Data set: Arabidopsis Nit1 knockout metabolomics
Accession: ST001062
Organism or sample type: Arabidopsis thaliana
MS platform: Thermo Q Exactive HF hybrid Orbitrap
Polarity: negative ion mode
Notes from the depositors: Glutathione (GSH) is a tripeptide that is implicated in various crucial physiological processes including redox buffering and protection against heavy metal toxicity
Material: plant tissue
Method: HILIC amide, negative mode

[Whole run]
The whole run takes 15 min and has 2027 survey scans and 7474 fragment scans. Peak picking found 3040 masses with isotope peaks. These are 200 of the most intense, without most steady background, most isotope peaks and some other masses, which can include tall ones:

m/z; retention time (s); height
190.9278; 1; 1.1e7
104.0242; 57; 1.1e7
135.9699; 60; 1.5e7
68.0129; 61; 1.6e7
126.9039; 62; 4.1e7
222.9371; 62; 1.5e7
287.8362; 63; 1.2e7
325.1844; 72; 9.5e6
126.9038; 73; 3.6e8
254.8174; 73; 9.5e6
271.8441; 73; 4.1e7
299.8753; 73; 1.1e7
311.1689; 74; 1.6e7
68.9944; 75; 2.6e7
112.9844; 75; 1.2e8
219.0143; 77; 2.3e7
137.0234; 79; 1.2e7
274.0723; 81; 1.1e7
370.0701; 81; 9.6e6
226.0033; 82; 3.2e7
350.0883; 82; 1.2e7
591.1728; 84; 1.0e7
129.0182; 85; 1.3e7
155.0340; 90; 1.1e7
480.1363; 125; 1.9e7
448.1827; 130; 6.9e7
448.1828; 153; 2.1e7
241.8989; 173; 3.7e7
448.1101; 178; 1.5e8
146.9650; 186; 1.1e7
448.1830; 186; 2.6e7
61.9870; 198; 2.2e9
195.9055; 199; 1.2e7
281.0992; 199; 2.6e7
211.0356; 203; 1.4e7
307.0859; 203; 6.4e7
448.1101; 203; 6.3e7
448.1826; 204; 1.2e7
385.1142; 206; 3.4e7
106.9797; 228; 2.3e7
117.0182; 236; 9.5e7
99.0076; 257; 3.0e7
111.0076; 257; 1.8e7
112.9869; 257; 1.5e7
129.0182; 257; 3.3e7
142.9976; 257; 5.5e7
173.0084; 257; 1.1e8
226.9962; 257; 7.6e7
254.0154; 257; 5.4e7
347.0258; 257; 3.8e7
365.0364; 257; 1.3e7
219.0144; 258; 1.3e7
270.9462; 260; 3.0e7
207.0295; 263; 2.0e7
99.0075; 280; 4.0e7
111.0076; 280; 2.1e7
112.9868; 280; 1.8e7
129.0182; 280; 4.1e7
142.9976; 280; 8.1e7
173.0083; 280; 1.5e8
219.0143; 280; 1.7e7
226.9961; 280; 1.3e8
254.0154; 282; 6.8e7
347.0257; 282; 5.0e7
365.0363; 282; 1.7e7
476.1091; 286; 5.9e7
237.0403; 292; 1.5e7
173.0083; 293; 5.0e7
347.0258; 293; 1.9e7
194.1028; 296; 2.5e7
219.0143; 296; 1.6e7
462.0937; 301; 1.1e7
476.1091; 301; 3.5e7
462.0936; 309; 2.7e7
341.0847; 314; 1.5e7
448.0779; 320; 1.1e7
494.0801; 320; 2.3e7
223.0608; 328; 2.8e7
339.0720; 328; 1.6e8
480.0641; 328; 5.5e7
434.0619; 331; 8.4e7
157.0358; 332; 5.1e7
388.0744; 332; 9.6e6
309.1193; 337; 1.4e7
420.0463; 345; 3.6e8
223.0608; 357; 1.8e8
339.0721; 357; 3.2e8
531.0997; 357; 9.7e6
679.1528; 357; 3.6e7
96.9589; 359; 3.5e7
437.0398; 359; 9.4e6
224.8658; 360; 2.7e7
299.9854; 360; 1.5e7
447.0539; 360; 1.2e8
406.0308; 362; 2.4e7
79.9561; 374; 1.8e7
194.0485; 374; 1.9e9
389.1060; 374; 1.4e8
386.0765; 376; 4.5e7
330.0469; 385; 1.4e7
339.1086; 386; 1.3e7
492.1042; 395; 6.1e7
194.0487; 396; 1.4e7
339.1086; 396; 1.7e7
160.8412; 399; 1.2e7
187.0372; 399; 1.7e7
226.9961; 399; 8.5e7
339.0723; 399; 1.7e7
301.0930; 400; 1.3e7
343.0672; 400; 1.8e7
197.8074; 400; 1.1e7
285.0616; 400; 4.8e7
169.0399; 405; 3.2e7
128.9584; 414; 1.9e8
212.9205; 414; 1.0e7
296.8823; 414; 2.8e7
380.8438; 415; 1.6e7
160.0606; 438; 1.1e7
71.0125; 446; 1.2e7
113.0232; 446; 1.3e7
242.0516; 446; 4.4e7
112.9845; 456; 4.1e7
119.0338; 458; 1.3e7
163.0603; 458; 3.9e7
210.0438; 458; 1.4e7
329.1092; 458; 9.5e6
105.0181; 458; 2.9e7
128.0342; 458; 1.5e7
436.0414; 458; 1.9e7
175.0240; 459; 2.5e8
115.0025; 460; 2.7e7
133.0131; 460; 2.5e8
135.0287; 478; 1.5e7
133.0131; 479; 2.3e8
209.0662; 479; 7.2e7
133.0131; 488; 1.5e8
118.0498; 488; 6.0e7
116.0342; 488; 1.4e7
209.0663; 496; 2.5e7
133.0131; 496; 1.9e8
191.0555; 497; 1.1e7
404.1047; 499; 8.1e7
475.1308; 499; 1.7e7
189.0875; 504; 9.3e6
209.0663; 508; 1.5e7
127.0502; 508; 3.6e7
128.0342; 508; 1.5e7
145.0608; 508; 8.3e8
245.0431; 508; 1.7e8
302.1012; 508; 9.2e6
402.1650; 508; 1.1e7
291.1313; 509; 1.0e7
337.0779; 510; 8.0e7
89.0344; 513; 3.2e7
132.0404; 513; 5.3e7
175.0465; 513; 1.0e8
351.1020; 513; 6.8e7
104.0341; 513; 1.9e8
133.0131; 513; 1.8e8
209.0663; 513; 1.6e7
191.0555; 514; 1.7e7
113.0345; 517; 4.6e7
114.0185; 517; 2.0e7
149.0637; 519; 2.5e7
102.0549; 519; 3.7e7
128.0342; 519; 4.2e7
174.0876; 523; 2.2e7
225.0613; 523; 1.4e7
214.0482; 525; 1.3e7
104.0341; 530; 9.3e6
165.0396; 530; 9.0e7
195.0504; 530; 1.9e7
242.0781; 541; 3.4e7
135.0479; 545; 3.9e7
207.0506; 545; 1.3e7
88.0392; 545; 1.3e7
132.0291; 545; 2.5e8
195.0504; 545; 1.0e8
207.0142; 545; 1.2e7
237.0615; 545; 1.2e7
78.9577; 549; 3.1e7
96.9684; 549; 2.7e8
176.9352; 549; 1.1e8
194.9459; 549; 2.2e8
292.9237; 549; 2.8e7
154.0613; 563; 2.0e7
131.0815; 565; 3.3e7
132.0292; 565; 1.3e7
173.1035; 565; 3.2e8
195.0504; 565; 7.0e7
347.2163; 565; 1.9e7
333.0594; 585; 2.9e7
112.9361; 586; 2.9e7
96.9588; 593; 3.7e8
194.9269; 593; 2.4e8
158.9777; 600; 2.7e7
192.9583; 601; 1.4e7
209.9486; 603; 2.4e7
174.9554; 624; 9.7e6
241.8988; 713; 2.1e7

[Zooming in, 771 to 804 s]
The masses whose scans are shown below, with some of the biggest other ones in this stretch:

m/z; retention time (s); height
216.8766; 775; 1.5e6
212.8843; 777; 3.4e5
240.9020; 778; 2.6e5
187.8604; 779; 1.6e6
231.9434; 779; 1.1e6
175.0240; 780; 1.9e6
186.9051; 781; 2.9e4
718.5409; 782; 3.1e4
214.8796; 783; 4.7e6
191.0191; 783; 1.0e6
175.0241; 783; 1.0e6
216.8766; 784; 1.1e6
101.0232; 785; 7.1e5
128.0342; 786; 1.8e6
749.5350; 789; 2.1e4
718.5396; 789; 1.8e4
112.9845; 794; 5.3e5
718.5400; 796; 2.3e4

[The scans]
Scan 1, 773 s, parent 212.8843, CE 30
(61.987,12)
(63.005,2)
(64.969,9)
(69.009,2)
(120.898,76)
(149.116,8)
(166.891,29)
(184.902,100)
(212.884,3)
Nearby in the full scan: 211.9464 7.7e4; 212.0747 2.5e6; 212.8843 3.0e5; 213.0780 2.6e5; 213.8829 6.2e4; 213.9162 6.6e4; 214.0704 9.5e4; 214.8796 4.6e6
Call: Reads as inorganic or metal-containing ion. Estimated probability 0.80.

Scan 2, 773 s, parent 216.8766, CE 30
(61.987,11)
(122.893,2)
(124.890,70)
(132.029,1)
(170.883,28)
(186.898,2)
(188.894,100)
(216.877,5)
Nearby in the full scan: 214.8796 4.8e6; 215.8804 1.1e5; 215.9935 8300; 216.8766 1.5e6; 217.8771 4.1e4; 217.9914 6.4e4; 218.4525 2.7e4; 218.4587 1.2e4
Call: Reads as inorganic or metal-containing ion. Estimated probability 0.80.

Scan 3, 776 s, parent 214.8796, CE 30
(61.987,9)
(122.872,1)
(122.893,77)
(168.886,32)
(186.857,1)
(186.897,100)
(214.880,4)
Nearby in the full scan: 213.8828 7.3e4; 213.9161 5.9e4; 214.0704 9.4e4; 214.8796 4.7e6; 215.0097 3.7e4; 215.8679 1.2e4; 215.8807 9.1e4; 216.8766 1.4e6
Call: Reads as inorganic or metal-containing ion. Estimated probability 0.80.

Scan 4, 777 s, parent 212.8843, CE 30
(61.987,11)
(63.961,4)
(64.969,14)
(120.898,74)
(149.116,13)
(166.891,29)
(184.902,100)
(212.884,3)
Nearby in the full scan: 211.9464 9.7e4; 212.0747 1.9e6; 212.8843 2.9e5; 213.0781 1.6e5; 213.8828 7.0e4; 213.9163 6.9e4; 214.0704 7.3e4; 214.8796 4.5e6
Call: Reads as inorganic or metal-containing ion. Estimated probability 0.80.

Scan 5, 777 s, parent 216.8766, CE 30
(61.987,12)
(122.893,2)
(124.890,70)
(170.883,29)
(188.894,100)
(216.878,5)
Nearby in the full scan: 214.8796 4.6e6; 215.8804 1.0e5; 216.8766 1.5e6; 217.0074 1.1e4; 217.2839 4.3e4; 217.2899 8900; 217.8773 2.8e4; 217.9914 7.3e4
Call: Reads as inorganic or metal-containing ion. Estimated probability 0.80.

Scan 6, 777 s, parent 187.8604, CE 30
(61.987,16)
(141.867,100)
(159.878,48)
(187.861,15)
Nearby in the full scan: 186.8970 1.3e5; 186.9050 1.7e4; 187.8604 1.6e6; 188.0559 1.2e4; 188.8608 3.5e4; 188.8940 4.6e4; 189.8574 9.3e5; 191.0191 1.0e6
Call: Reads as inorganic or metal-containing ion. Estimated probability 0.80.

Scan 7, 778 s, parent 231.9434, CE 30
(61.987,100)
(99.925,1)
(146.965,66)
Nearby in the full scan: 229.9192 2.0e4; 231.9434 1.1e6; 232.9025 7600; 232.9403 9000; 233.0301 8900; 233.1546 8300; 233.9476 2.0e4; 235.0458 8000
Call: Reads as inorganic or metal-containing ion. Estimated probability 0.80.

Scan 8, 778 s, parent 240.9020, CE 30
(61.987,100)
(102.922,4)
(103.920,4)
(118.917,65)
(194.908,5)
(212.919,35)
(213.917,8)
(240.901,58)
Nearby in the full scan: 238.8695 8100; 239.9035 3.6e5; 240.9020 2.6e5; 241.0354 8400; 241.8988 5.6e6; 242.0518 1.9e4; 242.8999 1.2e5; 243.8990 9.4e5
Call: Reads as inorganic or metal-containing ion. Estimated probability 0.80.

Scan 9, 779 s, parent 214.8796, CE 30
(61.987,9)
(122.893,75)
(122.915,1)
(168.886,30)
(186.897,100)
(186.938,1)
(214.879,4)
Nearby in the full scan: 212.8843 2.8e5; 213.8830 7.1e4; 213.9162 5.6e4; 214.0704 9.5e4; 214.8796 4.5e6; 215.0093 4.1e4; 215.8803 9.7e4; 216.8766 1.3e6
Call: Reads as inorganic or metal-containing ion. Estimated probability 0.80.

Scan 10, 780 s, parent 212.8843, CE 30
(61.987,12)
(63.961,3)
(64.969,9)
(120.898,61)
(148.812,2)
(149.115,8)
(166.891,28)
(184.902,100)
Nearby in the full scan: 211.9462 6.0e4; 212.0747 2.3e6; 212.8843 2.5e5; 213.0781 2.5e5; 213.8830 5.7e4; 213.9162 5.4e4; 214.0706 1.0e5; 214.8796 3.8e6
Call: Reads as inorganic or metal-containing ion. Estimated probability 0.80.

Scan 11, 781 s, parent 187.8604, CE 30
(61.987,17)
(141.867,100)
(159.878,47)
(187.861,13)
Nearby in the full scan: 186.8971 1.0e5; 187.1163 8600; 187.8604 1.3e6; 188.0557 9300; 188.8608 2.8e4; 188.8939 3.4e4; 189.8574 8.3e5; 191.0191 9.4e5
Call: Reads as inorganic or metal-containing ion. Estimated probability 0.80.

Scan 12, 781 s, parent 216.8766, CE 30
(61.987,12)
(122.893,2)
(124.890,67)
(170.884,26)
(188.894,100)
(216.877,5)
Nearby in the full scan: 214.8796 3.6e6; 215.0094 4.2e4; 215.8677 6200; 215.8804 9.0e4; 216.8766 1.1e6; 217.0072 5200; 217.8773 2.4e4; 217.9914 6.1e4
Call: Reads as inorganic or metal-containing ion. Estimated probability 0.80.

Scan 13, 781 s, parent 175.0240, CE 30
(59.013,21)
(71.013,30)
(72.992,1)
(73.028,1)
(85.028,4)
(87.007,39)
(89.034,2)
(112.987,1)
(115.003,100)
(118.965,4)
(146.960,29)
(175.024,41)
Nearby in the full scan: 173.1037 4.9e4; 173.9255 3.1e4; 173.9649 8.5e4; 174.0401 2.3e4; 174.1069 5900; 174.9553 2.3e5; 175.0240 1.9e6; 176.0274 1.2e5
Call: Level 2: Ascorbic acid | C6H8O6 | [M-H]- | O=C1OC(C(O)CO)C(O)=C1O Could also be OCC(O)c1oc(O)c(O)c1O. Belongs to Dihydrofurans.
Peak assignments:
  175.024: C6H7O6- (precursor)
  115.003: C4H3O4- loss of C2H4O2
  112.987: C4HO4- loss of C2H6O2
  87.007: C3H3O3- loss of C3H4O3
  85.028: C4H5O2- loss of C2H2O4
  73.028: C3H5O2-
  72.992: C2HO3-
  71.013: C3H3O2-
  59.013: C2H3O2-

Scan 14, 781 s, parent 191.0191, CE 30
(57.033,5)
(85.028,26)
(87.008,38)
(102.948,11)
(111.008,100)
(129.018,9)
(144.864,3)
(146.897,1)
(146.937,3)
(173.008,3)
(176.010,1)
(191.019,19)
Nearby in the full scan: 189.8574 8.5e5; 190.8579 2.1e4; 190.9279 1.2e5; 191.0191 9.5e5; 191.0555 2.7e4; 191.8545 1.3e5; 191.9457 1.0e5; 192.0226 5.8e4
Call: [M-H]-, C6H8O7, O=C(O)CC(O)(CC(=O)O)C(=O)O, Citric acid [level 2].
Peak assignments:
  191.019: C6H7O7- (precursor)
  173.008: C6H5O6- loss of H2O
  129.018: C5H5O4- loss of CH2O3
  111.008: C5H3O3- loss of CH4O4
  87.008: C3H3O3-
  85.028: C4H5O2-
  57.033: C3H5O-

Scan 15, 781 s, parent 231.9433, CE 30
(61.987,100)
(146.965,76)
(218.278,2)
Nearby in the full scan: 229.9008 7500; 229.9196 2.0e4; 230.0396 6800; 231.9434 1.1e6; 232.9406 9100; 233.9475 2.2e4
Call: Probably not a sample metabolite as such: salt cluster ion, N3O9Na2-. Estimated probability 0.97.

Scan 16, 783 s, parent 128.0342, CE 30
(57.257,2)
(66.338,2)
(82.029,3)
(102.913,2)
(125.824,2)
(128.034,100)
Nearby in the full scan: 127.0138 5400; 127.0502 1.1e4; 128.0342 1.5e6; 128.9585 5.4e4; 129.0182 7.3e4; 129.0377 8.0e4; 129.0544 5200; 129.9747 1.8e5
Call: Ion formula probably C5H6NO3-.

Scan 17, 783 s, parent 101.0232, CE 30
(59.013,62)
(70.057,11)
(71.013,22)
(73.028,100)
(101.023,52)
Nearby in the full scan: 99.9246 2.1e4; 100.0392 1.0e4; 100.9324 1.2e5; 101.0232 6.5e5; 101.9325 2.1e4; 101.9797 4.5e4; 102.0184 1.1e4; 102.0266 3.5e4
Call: Ion formula C4H5O3-; adduct and structure open. Estimated probability 0.91.
Peak assignments:
  101.023: C4H5O3- (precursor)
  73.028: C3H5O2- loss of CO
  71.013: C3H3O2- loss of CH2O
  59.013: C2H3O2- loss of C2H2O

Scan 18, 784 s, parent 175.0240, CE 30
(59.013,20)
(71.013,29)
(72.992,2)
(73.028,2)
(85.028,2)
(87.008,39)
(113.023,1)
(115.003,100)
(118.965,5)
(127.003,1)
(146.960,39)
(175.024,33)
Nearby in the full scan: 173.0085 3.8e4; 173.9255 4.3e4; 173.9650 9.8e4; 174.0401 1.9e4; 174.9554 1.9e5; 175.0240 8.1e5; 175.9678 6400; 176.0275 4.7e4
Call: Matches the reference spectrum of Ascorbic acid. Formula C6H8O6, ion [M-H]-, structure O1C(=O)C(O)=C(O)C1C(O)CO. Could also be OCC(O)c1oc(O)c(O)c1O.
Peak assignments:
  175.024: C6H7O6- (precursor)
  127.003: C5H3O4- loss of CH4O2
  115.003: C4H3O4- loss of C2H4O2
  113.023: C5H5O3- loss of CH2O3
  87.008: C3H3O3- loss of C3H4O3
  85.028: C4H5O2- loss of C2H2O4
  73.028: C3H5O2-
  72.992: C2HO3-
  71.013: C3H3O2-
  59.013: C2H3O2-

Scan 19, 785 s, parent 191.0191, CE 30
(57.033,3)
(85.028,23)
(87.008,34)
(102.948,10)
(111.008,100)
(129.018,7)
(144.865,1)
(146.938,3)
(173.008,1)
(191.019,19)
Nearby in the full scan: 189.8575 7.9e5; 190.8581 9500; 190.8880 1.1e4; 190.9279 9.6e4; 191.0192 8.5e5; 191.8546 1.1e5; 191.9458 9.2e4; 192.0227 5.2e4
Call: [M-H]- of Citric acid (C6H8O7); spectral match. O=C(O)CC(O)(CC(=O)O)C(=O)O.
Peak assignments:
  191.019: C6H7O7- (precursor)
  173.008: C6H5O6- loss of H2O
  129.018: C5H5O4- loss of CH2O3
  111.008: C5H3O3- loss of CH4O4
  87.008: C3H3O3-
  85.028: C4H5O2-
  57.033: C3H5O-

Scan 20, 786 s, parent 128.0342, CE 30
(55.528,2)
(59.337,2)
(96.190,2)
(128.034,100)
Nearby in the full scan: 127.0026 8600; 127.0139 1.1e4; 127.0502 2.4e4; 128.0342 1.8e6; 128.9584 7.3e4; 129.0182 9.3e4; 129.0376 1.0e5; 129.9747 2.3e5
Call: Ion formula C5H6NO3-; adduct and structure open. This scan alone may not settle the call.

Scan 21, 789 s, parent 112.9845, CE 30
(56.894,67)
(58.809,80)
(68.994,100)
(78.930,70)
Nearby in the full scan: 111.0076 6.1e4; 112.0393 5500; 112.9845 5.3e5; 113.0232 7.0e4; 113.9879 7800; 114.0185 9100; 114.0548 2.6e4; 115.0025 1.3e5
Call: Tentatively Trifluoroacetic acid, O=C(O)C(F)(F)F (C2HF3O2, [M-H]-). Much of the strong signal is not assigned to this ion.

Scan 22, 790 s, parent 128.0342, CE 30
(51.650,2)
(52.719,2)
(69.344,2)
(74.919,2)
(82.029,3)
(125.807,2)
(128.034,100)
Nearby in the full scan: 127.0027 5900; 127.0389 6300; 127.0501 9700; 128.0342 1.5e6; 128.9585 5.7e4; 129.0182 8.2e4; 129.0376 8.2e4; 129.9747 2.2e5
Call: Ion formula C5H6NO3-; adduct and structure open. This scan alone may not settle the call.

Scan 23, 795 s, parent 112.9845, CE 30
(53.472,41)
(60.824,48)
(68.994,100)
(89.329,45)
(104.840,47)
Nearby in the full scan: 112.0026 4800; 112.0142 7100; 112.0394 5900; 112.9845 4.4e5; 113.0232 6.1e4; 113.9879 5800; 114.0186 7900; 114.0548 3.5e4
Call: Ion formula C2F3O2-; adduct and structure open. This scan alone may not settle the call. Much of the strong signal is not assigned to this ion.

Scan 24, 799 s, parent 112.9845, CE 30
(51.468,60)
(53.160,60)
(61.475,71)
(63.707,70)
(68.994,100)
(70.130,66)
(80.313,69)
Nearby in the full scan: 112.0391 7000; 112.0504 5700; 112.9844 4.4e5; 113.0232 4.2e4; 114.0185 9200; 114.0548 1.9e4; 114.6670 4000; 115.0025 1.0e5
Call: Ion formula C2F3O2-; adduct and structure open. This scan alone may not settle the call. Much of the strong signal is not assigned to this ion.

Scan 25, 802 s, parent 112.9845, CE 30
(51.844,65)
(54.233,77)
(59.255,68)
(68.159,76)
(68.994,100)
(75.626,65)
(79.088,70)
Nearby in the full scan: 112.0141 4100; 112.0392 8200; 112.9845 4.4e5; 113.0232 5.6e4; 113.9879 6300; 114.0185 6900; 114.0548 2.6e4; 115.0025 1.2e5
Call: Ion formula C2F3O2-; adduct and structure open. This scan alone may not settle the call. Much of the strong signal is not assigned to this ion.

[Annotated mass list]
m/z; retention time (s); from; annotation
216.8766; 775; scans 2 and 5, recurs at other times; probably an inorganic or metal-containing ion (perhaps background, or a peak's tail)
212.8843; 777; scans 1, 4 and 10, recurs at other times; probably an inorganic or metal-containing ion (perhaps background, or a peak's tail)
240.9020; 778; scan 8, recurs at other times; probably an inorganic or metal-containing ion (perhaps background, or a peak's tail)
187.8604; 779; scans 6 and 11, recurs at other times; probably an inorganic or metal-containing ion (perhaps background, or a peak's tail)
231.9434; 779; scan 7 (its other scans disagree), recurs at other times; probably an inorganic or metal-containing ion (perhaps background, or a peak's tail)
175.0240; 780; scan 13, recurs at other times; putatively Ascorbic acid or an isomer, C6H8O6 [M-H]- (perhaps background, or a peak's tail)
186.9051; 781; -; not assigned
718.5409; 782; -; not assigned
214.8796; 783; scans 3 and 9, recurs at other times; probably an inorganic or metal-containing ion (perhaps background, or a peak's tail)
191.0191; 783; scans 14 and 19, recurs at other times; putatively Citric acid, C6H8O7 [M-H]- (perhaps background, or a peak's tail)
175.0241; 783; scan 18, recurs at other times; putatively Ascorbic acid or an isomer, C6H8O6 [M-H]- (perhaps background, or a peak's tail)
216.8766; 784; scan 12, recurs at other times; probably an inorganic or metal-containing ion (perhaps background, or a peak's tail)
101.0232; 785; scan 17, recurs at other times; C4H5O3- (perhaps background, or a peak's tail)
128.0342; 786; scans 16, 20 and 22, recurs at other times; tentatively C5H6NO3- (perhaps background, or a peak's tail)
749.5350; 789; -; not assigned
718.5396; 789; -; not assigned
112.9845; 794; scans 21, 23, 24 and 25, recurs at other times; tentatively Trifluoroacetic acid, C2HF3O2 [M-H]- (the spectrum may be mixed), usually a lab contaminant (perhaps background, or a peak's tail)
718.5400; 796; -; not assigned